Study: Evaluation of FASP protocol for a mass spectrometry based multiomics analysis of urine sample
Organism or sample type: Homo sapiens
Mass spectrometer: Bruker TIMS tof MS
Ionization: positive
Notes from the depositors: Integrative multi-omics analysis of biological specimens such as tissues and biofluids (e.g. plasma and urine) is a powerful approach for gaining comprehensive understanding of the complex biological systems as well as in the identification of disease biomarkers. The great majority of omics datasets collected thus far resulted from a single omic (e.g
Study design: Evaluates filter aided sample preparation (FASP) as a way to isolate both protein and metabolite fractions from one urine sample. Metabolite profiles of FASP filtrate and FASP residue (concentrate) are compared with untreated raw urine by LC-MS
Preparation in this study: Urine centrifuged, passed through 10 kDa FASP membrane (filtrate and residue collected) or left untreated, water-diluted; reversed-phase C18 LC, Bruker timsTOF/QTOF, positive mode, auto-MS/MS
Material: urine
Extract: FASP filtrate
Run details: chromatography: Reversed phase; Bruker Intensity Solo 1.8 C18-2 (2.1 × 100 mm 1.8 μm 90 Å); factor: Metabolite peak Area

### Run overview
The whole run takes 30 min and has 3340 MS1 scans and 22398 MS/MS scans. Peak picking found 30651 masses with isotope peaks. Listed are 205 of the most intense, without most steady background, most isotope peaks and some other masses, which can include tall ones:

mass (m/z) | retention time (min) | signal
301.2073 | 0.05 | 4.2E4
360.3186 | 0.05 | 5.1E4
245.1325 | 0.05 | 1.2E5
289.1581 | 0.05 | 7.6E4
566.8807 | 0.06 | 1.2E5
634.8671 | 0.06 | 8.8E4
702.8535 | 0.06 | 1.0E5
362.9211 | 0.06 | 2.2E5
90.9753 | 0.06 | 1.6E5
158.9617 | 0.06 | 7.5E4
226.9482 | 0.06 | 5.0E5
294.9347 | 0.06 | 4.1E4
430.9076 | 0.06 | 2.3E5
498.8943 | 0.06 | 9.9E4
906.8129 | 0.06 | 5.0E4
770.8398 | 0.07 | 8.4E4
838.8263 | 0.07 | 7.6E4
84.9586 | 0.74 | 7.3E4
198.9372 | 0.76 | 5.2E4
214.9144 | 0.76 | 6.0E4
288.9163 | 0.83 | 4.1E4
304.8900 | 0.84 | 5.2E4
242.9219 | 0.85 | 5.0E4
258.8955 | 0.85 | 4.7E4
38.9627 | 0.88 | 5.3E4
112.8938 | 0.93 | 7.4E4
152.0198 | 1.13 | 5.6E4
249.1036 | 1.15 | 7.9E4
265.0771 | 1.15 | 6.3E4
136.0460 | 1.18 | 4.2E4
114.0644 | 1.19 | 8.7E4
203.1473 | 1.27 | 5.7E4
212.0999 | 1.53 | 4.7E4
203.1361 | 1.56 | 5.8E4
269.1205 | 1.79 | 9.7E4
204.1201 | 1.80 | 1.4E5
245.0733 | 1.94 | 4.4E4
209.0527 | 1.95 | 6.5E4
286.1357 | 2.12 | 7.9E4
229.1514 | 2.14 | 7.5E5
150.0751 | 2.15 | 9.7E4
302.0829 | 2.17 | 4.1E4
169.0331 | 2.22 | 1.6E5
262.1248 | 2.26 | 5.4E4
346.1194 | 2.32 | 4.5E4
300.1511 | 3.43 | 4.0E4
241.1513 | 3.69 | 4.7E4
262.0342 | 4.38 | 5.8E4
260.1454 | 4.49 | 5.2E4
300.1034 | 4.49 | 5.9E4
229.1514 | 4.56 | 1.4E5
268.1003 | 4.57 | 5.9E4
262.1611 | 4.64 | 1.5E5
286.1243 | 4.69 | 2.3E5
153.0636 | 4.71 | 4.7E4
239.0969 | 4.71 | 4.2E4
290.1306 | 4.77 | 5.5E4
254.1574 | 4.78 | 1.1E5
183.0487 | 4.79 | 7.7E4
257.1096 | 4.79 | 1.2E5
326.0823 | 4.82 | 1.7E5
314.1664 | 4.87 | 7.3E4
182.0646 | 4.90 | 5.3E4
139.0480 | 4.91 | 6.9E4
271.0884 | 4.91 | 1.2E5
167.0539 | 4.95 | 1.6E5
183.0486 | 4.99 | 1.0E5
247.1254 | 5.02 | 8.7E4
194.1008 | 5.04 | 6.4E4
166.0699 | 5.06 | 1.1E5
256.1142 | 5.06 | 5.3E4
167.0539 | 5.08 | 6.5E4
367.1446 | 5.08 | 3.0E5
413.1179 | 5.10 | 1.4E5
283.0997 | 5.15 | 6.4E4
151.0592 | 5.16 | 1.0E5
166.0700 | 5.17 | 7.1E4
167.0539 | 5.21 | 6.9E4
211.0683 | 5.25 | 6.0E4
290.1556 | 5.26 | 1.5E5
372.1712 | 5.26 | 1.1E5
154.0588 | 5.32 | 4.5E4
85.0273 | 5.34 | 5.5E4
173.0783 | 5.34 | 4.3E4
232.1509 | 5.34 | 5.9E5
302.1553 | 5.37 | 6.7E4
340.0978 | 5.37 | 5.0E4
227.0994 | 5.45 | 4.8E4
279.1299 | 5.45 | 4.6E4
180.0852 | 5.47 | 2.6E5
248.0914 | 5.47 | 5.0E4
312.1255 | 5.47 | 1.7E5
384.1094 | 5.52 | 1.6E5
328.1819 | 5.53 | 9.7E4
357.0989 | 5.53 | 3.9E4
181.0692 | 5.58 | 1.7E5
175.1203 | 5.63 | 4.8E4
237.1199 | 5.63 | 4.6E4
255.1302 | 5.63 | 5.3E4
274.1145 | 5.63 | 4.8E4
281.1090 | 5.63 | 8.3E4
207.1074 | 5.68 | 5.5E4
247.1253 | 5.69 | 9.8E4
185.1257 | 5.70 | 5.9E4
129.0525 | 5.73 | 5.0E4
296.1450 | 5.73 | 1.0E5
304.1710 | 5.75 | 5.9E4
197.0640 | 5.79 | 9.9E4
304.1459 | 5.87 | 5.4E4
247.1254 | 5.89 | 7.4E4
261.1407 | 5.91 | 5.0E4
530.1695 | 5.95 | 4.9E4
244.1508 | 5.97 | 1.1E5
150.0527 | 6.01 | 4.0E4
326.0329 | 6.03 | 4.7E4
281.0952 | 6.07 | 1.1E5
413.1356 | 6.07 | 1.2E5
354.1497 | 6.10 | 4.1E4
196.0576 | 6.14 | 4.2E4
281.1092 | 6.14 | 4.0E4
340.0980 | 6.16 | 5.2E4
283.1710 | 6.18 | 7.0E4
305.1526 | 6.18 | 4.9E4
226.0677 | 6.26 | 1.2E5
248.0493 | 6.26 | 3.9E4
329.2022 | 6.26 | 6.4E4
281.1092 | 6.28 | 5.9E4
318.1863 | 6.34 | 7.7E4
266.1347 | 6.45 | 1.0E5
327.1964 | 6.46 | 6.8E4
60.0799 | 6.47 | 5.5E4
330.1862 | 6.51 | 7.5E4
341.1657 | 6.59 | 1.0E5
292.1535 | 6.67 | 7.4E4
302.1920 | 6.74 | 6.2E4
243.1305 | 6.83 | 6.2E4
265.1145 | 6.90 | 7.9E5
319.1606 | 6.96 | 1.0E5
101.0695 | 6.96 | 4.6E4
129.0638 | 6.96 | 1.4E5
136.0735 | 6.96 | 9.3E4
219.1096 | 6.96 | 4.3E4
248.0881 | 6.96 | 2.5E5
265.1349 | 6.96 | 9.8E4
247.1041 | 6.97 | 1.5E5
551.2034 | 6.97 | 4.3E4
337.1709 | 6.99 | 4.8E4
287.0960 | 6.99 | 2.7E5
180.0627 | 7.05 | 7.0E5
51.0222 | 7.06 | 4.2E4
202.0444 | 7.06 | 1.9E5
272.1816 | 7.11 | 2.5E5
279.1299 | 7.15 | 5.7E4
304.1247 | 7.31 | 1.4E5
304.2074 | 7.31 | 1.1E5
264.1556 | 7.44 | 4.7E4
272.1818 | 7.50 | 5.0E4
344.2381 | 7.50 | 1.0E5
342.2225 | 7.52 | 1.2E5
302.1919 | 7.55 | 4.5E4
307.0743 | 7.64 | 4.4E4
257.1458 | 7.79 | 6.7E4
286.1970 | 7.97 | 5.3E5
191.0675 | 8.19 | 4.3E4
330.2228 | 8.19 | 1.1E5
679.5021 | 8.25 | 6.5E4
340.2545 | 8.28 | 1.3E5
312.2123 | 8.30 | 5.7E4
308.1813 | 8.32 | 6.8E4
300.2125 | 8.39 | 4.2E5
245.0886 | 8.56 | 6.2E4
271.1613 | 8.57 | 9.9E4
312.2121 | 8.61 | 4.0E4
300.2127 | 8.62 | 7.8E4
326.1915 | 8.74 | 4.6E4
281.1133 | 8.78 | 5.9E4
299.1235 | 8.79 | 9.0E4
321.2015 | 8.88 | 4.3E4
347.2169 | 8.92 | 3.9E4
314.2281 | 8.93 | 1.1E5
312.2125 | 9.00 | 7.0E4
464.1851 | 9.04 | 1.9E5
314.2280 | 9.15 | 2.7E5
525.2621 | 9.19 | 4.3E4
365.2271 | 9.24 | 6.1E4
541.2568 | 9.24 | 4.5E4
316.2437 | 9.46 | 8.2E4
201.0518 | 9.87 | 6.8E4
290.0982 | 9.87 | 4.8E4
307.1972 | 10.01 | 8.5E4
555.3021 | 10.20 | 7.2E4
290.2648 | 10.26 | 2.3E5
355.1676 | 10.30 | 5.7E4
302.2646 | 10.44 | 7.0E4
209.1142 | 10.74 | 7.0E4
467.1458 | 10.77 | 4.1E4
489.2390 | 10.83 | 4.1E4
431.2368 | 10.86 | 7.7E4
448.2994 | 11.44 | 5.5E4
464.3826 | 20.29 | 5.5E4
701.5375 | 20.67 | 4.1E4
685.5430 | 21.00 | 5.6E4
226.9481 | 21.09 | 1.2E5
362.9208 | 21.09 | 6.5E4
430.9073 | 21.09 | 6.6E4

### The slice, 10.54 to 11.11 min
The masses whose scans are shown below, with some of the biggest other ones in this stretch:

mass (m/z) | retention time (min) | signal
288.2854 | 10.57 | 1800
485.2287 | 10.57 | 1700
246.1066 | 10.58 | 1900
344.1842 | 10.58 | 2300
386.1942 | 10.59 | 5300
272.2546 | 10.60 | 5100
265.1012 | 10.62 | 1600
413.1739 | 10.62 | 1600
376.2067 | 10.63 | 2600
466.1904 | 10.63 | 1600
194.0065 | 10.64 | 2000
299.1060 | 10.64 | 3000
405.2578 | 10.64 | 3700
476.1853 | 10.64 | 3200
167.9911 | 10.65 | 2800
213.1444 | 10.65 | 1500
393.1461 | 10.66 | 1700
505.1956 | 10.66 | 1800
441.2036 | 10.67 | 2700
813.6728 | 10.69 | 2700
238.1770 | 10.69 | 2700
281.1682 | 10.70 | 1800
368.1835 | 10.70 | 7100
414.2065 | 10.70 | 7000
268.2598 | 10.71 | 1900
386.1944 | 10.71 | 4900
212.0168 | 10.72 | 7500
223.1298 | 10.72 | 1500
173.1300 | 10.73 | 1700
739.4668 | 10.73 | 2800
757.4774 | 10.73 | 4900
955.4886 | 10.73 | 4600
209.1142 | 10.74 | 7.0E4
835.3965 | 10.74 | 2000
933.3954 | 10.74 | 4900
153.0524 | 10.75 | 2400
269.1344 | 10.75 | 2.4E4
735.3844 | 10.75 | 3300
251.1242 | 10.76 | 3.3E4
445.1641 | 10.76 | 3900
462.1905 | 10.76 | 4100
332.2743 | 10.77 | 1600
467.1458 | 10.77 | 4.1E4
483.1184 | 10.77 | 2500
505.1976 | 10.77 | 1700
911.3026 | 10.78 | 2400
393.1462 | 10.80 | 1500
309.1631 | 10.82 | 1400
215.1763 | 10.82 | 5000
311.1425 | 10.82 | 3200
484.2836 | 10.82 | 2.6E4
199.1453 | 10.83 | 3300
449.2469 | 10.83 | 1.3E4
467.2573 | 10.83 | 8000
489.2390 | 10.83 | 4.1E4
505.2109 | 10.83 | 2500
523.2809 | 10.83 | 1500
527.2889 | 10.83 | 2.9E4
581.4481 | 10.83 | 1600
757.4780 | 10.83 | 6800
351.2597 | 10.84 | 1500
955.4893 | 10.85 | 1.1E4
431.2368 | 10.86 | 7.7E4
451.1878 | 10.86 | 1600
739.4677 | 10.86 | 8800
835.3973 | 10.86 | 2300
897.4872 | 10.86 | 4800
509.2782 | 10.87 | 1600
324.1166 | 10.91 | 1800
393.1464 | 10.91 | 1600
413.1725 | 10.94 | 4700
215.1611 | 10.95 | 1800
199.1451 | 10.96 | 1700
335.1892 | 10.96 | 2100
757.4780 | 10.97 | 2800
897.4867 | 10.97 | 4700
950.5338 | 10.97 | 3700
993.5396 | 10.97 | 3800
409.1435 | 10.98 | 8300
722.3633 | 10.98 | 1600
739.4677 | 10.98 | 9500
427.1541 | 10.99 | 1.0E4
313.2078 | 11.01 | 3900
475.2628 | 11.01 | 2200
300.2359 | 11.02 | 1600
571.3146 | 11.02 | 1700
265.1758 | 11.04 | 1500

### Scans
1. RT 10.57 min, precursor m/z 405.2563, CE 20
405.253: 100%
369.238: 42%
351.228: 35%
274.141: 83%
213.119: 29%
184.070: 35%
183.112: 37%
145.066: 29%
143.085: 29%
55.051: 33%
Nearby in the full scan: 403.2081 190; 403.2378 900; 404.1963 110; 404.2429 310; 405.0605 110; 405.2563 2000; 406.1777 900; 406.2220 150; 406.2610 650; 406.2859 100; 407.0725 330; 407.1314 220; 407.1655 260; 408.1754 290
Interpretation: Precursor loses 2 H2O to 369.238, 3 H2O to 351.228.

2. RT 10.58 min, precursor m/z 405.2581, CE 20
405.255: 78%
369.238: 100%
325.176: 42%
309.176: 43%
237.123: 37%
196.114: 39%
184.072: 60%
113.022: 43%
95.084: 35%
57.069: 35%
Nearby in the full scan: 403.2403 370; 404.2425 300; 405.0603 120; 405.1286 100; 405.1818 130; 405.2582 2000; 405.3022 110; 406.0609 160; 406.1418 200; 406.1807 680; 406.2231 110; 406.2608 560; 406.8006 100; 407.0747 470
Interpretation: Precursor loses 2 H2O to 369.238. Low-mass fragments fit 57.069 C4H9+.

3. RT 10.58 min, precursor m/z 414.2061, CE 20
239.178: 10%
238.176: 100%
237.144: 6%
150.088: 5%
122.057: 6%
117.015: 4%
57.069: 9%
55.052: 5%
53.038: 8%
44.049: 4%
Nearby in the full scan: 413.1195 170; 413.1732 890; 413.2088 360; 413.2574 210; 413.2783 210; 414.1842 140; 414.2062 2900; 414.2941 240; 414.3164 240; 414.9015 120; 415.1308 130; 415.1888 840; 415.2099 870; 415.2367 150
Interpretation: Precursor loses C6H8O6 to 238.176. Low-mass fragments fit 57.069 C4H9+.

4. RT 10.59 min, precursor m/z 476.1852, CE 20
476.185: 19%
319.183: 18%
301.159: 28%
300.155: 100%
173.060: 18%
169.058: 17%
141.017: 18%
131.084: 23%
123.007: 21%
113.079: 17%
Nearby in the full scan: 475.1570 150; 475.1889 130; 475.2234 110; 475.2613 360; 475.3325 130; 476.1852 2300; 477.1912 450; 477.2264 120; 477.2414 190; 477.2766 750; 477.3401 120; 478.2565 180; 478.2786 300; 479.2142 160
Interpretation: Precursor loses C6H8O6 to 300.155. Ranked ion formulas (unconfirmed): C22H31NNaO9+ 0.13.

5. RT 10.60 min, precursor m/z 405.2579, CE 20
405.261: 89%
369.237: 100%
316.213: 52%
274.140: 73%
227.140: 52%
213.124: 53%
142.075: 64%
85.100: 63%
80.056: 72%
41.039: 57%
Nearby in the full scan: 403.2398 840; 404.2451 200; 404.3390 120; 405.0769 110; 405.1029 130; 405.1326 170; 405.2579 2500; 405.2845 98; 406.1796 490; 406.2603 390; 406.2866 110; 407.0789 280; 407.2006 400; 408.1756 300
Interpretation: Tentative composition C24H37O5+. A better scan would help confirm this. Some main peaks are unassigned, so the spectrum may be mixed.

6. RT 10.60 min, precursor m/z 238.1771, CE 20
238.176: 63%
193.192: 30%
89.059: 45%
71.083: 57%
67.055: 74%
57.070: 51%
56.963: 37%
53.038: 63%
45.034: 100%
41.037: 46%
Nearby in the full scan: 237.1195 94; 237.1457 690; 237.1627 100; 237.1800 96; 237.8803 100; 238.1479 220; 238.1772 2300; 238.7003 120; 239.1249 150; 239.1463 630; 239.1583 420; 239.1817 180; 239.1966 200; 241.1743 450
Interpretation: Tentative composition C14H24NO2+. A better scan would help confirm this. Confidence 0.79.
Peak assignments:
- m/z 41.037 C3H5+
- m/z 45.034 C2H5O+
- m/z 53.038 C4H5+
- m/z 57.070 C4H9+
- m/z 67.055 C5H7+
- m/z 71.083 C5H11+
- m/z 238.176 C14H24NO2+ precursor

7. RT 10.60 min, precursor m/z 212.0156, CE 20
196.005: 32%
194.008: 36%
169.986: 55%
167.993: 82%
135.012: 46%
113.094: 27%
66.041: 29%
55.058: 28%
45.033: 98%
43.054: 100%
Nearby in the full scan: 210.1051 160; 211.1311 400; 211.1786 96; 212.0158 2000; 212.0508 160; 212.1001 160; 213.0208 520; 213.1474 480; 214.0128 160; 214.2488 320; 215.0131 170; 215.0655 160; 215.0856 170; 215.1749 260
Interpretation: Low-mass fragments fit 45.033 C2H5O+.

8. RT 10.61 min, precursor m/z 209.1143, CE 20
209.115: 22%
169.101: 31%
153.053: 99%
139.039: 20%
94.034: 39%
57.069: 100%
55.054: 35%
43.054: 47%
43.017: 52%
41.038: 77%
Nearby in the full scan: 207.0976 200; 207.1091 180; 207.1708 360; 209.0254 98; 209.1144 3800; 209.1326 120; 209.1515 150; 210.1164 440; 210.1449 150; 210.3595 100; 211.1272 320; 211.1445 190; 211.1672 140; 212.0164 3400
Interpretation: Tentative composition C12H17O3+. Confidence 0.75.
Peak assignments:
- m/z 41.038 C3H5+
- m/z 43.017 C2H3O+
- m/z 43.054 C3H7+
- m/z 55.054 C4H7+
- m/z 57.069 C4H9+
- m/z 139.039 C7H7O3+
- m/z 153.053 C8H9O3+
- m/z 209.115 C12H17O3+ precursor

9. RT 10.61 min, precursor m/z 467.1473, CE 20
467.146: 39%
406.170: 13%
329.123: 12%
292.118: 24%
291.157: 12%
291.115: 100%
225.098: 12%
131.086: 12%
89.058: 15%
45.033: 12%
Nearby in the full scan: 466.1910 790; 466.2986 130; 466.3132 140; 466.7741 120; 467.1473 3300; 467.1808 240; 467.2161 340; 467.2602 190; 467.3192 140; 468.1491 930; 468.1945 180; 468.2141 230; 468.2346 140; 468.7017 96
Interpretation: Ion formula C20H28NaO11+; adduct and structure open. A better scan would help confirm this.

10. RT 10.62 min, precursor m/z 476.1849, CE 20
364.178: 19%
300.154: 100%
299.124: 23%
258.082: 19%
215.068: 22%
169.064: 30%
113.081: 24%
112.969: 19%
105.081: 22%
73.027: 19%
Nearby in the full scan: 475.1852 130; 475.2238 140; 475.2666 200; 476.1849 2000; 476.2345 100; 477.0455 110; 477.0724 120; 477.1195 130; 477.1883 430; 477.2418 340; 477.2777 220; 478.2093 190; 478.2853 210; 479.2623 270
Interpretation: Precursor loses C6H8O6 to 300.154. Low-mass fragments fit 73.027 C3H5O2+.

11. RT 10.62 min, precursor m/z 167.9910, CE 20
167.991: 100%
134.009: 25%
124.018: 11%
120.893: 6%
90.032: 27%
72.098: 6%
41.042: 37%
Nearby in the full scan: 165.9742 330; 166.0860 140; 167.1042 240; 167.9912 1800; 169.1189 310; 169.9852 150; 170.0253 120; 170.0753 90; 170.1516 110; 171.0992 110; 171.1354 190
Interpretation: Ion formula C7H6NS2+; adduct and structure open. A better scan would help confirm this.

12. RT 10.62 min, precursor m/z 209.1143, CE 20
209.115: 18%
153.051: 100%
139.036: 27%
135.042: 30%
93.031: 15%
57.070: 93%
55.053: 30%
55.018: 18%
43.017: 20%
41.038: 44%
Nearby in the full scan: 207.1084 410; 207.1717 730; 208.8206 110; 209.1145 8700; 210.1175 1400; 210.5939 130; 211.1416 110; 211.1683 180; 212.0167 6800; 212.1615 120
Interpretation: Likely formula C12H16O3 ([M+H]+, ion C12H17O3+). Confidence 0.71.
Peak assignments:
- m/z 41.038 C3H5+
- m/z 43.017 C2H3O+
- m/z 55.018 C3H3O+
- m/z 55.053 C4H7+
- m/z 57.070 C4H9+
- m/z 135.042 C8H7O2+
- m/z 209.115 C12H17O3+ precursor

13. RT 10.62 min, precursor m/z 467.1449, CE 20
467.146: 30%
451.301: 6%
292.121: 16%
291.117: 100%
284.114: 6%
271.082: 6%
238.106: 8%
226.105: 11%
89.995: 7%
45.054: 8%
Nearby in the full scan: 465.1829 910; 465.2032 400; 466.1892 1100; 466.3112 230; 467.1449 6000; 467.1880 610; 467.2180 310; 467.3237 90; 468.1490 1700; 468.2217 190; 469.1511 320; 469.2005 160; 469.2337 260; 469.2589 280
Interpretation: Likely formula C20H28O11 ([M+Na]+, ion C20H28NaO11+). A better scan would help confirm this. Confidence 0.80.
Candidates for C20H28O11 [M+Na]+, with the chance of each:
- CC12CCC(C(=O)OC3OC(C(=O)O)C(O)C(O)C3O)C(CCC(=O)O)C1CCC2=O (13%)
- none of these (87%)
Peak assignments:
- m/z 271.082 C12H15O7+
- m/z 291.117 C14H20NaO5+
- m/z 467.146 C20H28NaO11+ precursor

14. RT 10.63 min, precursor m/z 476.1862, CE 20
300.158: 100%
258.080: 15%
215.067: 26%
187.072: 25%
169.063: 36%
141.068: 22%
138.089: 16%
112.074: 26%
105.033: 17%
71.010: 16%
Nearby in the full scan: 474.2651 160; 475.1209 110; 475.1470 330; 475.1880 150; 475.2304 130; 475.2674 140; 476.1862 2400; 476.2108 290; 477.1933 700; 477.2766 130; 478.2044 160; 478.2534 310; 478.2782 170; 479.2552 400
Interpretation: Precursor loses C6H8O6 to 300.158. Ranked ion formulas (unconfirmed): C22H31NNaO9+ 0.12.

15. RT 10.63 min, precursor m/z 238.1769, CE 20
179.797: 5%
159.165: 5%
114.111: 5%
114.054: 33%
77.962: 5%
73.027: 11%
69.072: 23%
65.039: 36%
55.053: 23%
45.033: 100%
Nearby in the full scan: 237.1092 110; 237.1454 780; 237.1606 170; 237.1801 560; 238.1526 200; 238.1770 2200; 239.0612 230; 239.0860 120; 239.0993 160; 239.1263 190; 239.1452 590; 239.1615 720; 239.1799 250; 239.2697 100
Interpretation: Tentative composition C14H24NO2+. A better scan would help confirm this. Confidence 0.81.
Candidates for C14H23NO2 [M+H]+, with the chance of each:
- Piroctone, Cc1cc(CC(C)CC(C)(C)C)n(O)c(=O)c1 (13%)
- none of these (87%)
Peak assignments:
- m/z 45.033 C2H5O+
- m/z 55.053 C4H7+
- m/z 65.039 C5H5+
- m/z 73.027 C3H5O2+
- m/z 114.054 C5H8NO2+

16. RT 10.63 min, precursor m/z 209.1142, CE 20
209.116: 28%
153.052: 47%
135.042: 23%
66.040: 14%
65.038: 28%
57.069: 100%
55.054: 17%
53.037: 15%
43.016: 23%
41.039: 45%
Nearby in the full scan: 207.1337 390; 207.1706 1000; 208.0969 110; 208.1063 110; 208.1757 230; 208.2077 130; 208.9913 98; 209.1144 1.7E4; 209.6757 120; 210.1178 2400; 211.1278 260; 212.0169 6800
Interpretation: Likely formula C12H16O3 ([M+H]+, ion C12H17O3+). Confidence 0.70.
Peak assignments:
- m/z 41.039 C3H5+
- m/z 43.016 C2H3O+
- m/z 53.037 C4H5+
- m/z 55.054 C4H7+
- m/z 57.069 C4H9+
- m/z 65.038 C5H5+
- m/z 135.042 C8H7O2+
- m/z 153.052 C8H9O3+
- m/z 209.116 C12H17O3+ precursor

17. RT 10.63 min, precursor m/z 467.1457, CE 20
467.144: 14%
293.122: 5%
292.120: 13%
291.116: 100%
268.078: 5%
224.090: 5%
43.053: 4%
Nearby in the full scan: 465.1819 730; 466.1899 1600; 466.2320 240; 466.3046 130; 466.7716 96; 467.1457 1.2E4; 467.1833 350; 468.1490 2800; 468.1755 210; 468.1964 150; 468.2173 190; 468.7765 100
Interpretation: Tentative composition C20H28NaO11+. Confidence 0.63.
Peak assignments:
- m/z 43.053 C3H7+
- m/z 291.116 C14H20NaO5+
- m/z 467.144 C20H28NaO11+ precursor

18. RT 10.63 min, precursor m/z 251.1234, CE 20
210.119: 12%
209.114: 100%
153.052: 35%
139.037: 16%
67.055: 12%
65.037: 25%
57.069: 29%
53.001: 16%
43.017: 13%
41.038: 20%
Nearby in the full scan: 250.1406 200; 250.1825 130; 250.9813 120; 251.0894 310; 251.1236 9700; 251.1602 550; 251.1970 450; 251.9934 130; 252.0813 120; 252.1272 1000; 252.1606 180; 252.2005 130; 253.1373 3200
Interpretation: Tentative composition C14H19O4+. A better scan would help confirm this. Confidence 0.89.
Peak assignments:
- m/z 41.038 C3H5+
- m/z 43.017 C2H3O+
- m/z 53.001 C3HO+
- m/z 57.069 C4H9+
- m/z 65.037 C5H5+
- m/z 67.055 C5H7+
- m/z 139.037 C7H7O3+
- m/z 153.052 C8H9O3+
- m/z 209.114 C12H17O3+

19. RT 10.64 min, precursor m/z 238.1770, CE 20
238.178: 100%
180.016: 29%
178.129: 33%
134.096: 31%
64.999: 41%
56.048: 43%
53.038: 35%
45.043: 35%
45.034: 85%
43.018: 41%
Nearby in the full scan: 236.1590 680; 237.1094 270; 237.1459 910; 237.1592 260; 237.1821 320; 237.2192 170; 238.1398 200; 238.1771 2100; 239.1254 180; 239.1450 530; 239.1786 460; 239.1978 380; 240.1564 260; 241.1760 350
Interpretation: Tentative composition C14H24NO2+. A better scan would help confirm this. Confidence 0.70.
Peak assignments:
- m/z 43.018 C2H3O+
- m/z 45.034 C2H5O+
- m/z 53.038 C4H5+
- m/z 56.048 C3H6N+
- m/z 134.096 C9H12N+
- m/z 238.178 C14H24NO2+ precursor

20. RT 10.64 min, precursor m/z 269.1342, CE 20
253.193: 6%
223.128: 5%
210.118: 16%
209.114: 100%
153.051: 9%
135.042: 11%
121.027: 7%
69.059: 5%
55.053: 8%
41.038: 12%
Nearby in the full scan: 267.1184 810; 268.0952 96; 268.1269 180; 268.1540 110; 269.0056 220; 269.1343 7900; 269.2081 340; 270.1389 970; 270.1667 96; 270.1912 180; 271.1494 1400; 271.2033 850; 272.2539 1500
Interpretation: Tentative composition C14H21O5+. Confidence 0.61.
Candidates for C14H20O5 [M+H]+, with the chance of each:
- CCCCCc1oc(CCC(=O)O)c(C(=O)O)c1C (48%)
- none of these (52%)
Peak assignments:
- m/z 41.038 C3H5+
- m/z 55.053 C4H7+
- m/z 121.027 C7H5O2+
- m/z 135.042 C8H7O2+
- m/z 209.114 C12H17O3+

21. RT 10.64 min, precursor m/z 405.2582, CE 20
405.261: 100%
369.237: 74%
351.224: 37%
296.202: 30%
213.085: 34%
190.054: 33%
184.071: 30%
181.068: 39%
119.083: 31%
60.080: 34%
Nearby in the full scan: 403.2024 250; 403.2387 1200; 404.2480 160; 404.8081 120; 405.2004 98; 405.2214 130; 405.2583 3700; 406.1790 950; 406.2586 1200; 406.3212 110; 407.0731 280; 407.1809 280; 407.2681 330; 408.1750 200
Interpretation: Precursor loses 2 H2O to 369.237, 3 H2O to 351.224. Low-mass fragments fit 60.080 C3H10N+.

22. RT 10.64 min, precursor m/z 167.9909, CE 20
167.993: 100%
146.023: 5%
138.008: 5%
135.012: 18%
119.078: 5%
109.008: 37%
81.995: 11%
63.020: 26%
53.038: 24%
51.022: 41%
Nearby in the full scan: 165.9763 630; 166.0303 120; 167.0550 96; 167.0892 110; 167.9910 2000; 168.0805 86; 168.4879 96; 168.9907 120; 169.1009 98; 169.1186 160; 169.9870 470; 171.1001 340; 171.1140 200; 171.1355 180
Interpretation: [M+H]+ of C7H5NS2; best candidate, uncertain: 2-Mercaptobenzothiazole, Sc1nc2ccccc2s1. Confidence 0.62. Class: Benzothiazoles. A better scan would help confirm this.
Candidates, with the chance of each:
- 2-Mercaptobenzothiazole, Sc1nc2ccccc2s1 as [M+H]+ (62%)
- 1-sulfanyl-1,3-benzothiazol-1-ium, S[s+]1cnc2ccccc21 as [M]+ (3%)
- 1,2-benzodithiol-3-imine, N=c1ssc2ccccc12 as [M+H]+ (3%)
- none of these (32%)
Peak assignments:
- m/z 51.022 C4H3+
- m/z 109.008 C6H5S+
- m/z 167.993 C7H6NS2+ precursor

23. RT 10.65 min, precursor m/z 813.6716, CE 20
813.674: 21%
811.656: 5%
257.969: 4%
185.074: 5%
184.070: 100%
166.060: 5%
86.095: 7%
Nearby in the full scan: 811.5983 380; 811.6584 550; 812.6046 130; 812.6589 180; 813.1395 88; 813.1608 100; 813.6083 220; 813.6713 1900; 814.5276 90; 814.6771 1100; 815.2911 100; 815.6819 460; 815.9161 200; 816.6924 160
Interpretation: Likely the lipid SM 42:2;O2 (C47H93N2O6P, [M+H]+). A better scan would help confirm this. Confidence 0.84.
Peak assignments:
- m/z 86.095 C5H12N+
- m/z 166.060 C5H13NO3P+
- m/z 184.070 C5H15NO4P+
- m/z 813.674 C47H94N2O6P+ precursor

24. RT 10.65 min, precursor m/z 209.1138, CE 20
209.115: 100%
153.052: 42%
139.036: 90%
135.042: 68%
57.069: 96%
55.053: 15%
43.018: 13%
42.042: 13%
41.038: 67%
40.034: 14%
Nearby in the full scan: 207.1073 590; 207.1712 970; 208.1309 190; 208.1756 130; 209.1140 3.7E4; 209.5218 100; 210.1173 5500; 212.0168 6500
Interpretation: Likely formula C12H16O3 ([M+H]+, ion C12H17O3+). Confidence 0.71.
Peak assignments:
- m/z 41.038 C3H5+
- m/z 43.018 C2H3O+
- m/z 55.053 C4H7+
- m/z 57.069 C4H9+
- m/z 135.042 C8H7O2+
- m/z 153.052 C8H9O3+
- m/z 209.115 C12H17O3+ precursor

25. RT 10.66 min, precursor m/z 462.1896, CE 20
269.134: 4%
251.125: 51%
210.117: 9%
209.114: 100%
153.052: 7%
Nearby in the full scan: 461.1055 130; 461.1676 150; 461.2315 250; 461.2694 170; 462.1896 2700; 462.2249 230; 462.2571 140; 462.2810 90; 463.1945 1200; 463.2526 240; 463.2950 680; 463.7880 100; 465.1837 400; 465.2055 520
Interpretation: Appears at about the same time as scan 13, and the two masses fit one molecule, C20H28O11, as [M+Na]+ there and [M+NH4]+ here. That would make the ion C20H32NO11+.
Peak assignments:
- m/z 209.114 C12H17O3+
- m/z 251.125 C14H19O4+
- m/z 269.134 C14H21O5+

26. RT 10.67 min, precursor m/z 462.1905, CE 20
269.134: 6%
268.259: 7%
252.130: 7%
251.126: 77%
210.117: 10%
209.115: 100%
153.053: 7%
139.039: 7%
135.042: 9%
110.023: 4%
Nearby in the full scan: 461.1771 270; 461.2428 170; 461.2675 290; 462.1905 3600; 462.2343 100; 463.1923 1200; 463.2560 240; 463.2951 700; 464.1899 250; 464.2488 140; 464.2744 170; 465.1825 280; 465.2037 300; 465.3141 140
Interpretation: Appears at about the same time as scan 13, and the two masses fit one molecule, C20H28O11, as [M+Na]+ there and [M+NH4]+ here. So this ion is probably C20H32NO11+.
Peak assignments:
- m/z 135.042 C8H7O2+
- m/z 139.039 C7H7O3+
- m/z 153.053 C8H9O3+
- m/z 209.115 C12H17O3+
- m/z 251.126 C14H19O4+
- m/z 269.134 C14H21O5+

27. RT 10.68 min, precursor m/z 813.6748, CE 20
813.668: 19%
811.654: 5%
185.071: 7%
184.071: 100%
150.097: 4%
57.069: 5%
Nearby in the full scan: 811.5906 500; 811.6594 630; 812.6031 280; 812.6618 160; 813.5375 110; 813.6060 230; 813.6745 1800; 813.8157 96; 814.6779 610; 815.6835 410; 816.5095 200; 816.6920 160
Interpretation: [M+H]+ of SM 42:2;O2, C47H93N2O6P (rule-based lipid annotation).
Peak assignments:
- m/z 57.069 C4H9+
- m/z 184.071 C5H15NO4P+

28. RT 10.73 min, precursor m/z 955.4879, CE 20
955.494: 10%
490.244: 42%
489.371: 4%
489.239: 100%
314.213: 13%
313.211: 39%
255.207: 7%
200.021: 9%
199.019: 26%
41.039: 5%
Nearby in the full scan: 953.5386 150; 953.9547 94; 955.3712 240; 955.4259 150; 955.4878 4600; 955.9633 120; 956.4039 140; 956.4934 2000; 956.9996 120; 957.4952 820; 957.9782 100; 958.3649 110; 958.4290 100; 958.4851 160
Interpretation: Ion formula C50H76NaO16+; adduct and structure open. Confidence 0.98. Class: Steroids and steroid derivatives.
Peak assignments:
- m/z 41.039 C3H5+
- m/z 313.211 C19H30NaO2+
- m/z 955.494 C50H76NaO16+ precursor

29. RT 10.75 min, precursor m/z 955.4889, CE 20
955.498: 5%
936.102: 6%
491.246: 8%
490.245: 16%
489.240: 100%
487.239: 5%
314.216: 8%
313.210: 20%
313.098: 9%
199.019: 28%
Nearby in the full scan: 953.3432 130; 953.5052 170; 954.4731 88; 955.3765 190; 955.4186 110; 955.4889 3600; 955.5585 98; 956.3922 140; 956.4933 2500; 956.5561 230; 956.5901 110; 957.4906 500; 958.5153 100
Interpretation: Ion formula C50H76NaO16+; adduct and structure open. Confidence 0.98. Class: Steroids and steroid derivatives.
Peak assignments:
- m/z 313.210 C19H30NaO2+
- m/z 955.498 C50H76NaO16+ precursor

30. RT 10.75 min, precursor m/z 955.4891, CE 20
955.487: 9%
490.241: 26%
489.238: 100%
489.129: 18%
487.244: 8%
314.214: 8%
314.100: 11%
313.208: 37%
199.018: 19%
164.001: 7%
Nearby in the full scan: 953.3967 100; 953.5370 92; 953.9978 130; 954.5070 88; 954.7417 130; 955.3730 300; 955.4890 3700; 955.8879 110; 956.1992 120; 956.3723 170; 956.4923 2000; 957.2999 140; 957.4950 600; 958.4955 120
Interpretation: Ion formula C50H76NaO16+; adduct and structure open. Confidence 0.98. Class: Steroids and steroid derivatives.

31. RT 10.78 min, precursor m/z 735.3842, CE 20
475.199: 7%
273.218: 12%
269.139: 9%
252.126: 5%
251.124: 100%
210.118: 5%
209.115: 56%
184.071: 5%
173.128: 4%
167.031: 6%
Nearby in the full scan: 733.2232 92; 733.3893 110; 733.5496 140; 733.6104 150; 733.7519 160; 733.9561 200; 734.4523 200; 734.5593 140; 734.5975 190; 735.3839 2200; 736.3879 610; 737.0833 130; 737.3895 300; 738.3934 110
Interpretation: Not annotated.

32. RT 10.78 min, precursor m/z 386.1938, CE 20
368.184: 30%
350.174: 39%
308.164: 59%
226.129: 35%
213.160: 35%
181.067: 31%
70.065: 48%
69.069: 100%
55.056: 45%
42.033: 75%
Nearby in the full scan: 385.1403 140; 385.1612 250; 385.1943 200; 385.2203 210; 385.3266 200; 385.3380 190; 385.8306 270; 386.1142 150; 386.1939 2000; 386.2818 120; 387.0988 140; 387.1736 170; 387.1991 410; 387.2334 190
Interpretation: Precursor loses H2O to 368.184, 2 H2O to 350.174. Low-mass fragments fit 70.065 C4H8N+, 69.069 C5H9+, 42.033 C2H4N+.

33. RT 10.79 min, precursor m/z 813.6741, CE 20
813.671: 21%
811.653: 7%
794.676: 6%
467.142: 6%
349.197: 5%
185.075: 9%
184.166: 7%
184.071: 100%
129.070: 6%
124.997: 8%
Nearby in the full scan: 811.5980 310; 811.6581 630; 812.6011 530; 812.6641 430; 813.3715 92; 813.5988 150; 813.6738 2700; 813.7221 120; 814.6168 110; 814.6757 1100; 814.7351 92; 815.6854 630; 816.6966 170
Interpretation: Likely the lipid SM 42:2;O2 (C47H93N2O6P, [M+H]+). Confidence 0.87.
Peak assignments:
- m/z 124.997 C4HN2O3+
- m/z 129.070 C10H9+
- m/z 184.071 C5H15NO4P+
- m/z 813.671 C47H94N2O6P+ precursor

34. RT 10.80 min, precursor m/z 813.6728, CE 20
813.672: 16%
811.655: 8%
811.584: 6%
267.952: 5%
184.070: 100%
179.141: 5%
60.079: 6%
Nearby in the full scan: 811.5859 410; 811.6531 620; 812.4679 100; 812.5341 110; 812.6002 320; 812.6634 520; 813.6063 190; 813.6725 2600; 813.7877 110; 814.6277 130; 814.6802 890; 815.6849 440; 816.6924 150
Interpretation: Likely the lipid SM 42:2;O2 (C47H93N2O6P, [M+H]+). Confidence 0.79.
Peak assignments:
- m/z 60.079 C3H10N+
- m/z 179.141 C12H19O+
- m/z 184.070 C5H15NO4P+
- m/z 813.672 C47H94N2O6P+ precursor

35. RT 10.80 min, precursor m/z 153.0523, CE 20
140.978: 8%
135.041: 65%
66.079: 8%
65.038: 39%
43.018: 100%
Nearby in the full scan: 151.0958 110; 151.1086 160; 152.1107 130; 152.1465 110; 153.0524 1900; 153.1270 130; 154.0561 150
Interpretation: Tentative composition C8H9O3+. Possibly formed in the source. Confidence 0.73.
Peak assignments:
- m/z 43.018 C2H3O+
- m/z 65.038 C5H5+

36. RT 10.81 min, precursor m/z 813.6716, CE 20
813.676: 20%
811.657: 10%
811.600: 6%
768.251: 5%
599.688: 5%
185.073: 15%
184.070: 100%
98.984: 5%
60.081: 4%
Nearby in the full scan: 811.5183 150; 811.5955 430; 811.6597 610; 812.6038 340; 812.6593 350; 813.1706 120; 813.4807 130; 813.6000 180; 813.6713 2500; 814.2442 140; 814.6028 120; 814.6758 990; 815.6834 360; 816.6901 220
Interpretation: Likely the lipid SM 42:2;O2 (C47H93N2O6P, [M+H]+). Confidence 0.87.
Peak assignments:
- m/z 60.081 C3H10N+
- m/z 98.984 H4O4P+
- m/z 184.070 C5H15NO4P+
- m/z 813.676 C47H94N2O6P+ precursor

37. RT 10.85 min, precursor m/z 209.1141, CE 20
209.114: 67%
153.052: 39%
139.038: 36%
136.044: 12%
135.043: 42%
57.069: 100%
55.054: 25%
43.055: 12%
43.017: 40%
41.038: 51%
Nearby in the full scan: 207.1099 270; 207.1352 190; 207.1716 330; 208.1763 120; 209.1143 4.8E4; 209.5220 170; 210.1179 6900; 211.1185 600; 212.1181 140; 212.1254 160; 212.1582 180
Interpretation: Likely formula C12H16O3 ([M+H]+, ion C12H17O3+). Confidence 0.73.
Peak assignments:
- m/z 41.038 C3H5+
- m/z 43.017 C2H3O+
- m/z 43.055 C3H7+
- m/z 55.054 C4H7+
- m/z 57.069 C4H9+
- m/z 135.043 C8H7O2+
- m/z 139.038 C7H7O3+
- m/z 209.114 C12H17O3+ precursor

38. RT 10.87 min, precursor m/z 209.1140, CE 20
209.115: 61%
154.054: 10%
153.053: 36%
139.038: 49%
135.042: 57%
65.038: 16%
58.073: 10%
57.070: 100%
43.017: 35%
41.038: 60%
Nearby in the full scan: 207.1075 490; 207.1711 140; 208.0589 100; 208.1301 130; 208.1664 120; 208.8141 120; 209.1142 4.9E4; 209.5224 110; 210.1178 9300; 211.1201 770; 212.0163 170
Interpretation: Likely formula C12H16O3 ([M+H]+, ion C12H17O3+). Confidence 0.72.
Peak assignments:
- m/z 41.038 C3H5+
- m/z 43.017 C2H3O+
- m/z 57.070 C4H9+
- m/z 65.038 C5H5+
- m/z 135.042 C8H7O2+
- m/z 139.038 C7H7O3+
- m/z 153.053 C8H9O3+
- m/z 209.115 C12H17O3+ precursor

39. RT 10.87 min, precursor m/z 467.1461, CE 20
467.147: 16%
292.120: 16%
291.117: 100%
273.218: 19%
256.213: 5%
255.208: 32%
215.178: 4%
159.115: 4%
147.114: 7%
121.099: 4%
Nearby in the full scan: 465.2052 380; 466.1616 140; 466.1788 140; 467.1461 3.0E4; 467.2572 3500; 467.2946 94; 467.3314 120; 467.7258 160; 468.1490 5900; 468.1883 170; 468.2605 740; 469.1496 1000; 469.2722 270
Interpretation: Likely formula C20H28O11 ([M+Na]+, ion C20H28NaO11+). Confidence 0.85.
Candidates for C20H28O11 [M+Na]+, with the chance of each:
- CC12CCC(C(=O)OC3OC(C(=O)O)C(O)C(O)C3O)C(CCC(=O)O)C1CCC2=O (16%)
- none of these (84%)
Peak assignments:
- m/z 291.117 C14H20NaO5+
- m/z 467.147 C20H28NaO11+ precursor

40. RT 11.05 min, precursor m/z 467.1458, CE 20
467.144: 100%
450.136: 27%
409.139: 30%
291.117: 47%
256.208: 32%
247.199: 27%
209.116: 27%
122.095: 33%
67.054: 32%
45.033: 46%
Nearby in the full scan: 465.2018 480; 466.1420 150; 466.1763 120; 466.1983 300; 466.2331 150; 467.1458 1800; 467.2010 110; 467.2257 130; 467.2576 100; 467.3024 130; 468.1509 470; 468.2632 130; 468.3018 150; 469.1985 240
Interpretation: Precursor loses C6H8O6 to 291.117. Low-mass fragments fit 45.033 C2H5O+.

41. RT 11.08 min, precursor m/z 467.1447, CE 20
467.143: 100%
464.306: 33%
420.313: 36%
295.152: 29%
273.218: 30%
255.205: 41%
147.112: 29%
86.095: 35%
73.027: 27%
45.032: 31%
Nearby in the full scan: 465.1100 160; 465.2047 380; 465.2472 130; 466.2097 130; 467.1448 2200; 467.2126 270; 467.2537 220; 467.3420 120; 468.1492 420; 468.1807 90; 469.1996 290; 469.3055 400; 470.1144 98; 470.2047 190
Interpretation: Low-mass fragments fit 86.095 C5H12N+, 73.027 C3H5O2+, 45.032 C2H5O+.

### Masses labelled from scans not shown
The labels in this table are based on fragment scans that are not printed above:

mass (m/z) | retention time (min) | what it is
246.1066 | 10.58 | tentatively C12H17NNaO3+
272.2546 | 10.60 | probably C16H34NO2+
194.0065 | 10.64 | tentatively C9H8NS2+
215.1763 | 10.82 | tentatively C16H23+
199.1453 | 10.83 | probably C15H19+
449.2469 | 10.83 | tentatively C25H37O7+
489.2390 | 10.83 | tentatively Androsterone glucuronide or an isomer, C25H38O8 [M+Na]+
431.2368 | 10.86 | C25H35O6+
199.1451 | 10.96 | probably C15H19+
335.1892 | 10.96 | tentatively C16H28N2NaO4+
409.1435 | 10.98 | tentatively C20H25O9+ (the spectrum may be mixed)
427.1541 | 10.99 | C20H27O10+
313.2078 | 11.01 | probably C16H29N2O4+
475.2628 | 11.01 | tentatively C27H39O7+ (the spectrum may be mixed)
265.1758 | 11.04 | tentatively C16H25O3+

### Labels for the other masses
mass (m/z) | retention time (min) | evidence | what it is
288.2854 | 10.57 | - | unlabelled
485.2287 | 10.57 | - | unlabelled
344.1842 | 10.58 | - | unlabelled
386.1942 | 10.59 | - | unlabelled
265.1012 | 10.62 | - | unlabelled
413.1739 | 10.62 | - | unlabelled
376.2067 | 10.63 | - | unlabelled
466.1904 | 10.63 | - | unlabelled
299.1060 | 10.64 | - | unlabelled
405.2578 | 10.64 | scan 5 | tentatively C24H37O5+ (the spectrum may be mixed)
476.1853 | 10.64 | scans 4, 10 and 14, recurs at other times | unlabelled (perhaps background, or a peak's tail)
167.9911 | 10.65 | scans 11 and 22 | tentatively 2-Mercaptobenzothiazole, C7H5NS2 [M+H]+, usually a lab contaminant
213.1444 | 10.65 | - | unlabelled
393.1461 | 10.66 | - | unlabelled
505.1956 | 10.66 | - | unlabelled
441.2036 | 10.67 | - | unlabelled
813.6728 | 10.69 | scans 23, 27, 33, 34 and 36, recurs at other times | likely SM 42:2;O2, C47H93N2O6P [M+H]+ (perhaps background, or a peak's tail)
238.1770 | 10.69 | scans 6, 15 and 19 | tentatively C14H24NO2+
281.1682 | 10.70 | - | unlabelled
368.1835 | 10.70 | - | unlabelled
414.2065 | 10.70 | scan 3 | unlabelled
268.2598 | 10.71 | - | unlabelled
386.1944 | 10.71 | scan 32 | unlabelled
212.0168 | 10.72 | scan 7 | unlabelled
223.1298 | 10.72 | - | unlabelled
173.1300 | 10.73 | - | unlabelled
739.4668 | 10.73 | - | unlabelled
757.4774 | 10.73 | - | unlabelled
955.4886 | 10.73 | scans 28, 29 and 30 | C50H76NaO16+
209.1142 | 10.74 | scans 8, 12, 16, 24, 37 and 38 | probably C12H16O3 [M+H]+
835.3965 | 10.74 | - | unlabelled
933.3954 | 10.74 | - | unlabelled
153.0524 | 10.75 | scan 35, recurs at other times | tentatively C8H9O3+ (perhaps background, or a peak's tail)
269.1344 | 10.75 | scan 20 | tentatively C14H21O5+
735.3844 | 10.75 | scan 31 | unlabelled
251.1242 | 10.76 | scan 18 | tentatively C14H19O4+
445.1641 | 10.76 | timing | probably [M+H]+ of the molecule that gives 467.1458 (C20H28O11)
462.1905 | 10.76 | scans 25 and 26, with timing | probably [M+NH4]+ of the molecule that gives 467.1458 (C20H28O11)
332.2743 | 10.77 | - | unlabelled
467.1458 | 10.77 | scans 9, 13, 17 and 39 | probably C20H28O11 [M+Na]+
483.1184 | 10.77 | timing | probably [M+K]+ of the molecule that gives 467.1458 (C20H28O11)
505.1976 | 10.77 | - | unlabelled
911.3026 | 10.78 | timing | probably [2M+Na]+ of the molecule that gives 467.1458 (C20H28O11)
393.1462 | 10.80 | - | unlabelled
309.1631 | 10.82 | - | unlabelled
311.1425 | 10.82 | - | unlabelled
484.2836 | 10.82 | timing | probably [M+NH4]+ of the molecule that gives 489.2390 (tentatively Androsterone glucuronide or an isomer)
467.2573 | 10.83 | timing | probably [M+H]+ of the molecule that gives 489.2390 (tentatively Androsterone glucuronide or an isomer)
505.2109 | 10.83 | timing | probably [M+K]+ of the molecule that gives 489.2390 (tentatively Androsterone glucuronide or an isomer)
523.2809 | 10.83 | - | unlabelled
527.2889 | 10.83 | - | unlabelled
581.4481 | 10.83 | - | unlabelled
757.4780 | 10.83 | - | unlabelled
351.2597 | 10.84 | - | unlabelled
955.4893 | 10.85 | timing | probably [2M+Na]+ of the molecule that gives 489.2390 (tentatively Androsterone glucuronide or an isomer)
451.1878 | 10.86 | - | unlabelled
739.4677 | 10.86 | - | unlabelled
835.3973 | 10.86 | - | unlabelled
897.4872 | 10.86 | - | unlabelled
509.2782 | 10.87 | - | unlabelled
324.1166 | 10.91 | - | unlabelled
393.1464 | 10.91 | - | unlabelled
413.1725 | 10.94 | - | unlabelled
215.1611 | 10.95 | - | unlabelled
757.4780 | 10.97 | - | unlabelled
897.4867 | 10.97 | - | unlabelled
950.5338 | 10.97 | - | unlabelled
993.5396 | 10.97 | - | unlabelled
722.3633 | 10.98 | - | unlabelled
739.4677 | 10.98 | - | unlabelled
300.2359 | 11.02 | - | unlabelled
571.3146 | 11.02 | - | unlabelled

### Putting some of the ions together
- At 10.77 min, 5 masses probably come from one molecule, C20H28O11: 467.1458 [M+Na]+, 445.1641 [M+H]+, 462.1905 [M+NH4]+, 483.1184 [M+K]+ and 911.3026 [2M+Na]+.
- At 10.83 min, 5 masses probably come from one molecule, tentatively Androsterone glucuronide or an isomer (C25H38O8): 489.2390 [M+Na]+, 467.2573 [M+H]+, 484.2836 [M+NH4]+, 505.2109 [M+K]+ and 955.4893 [2M+Na]+.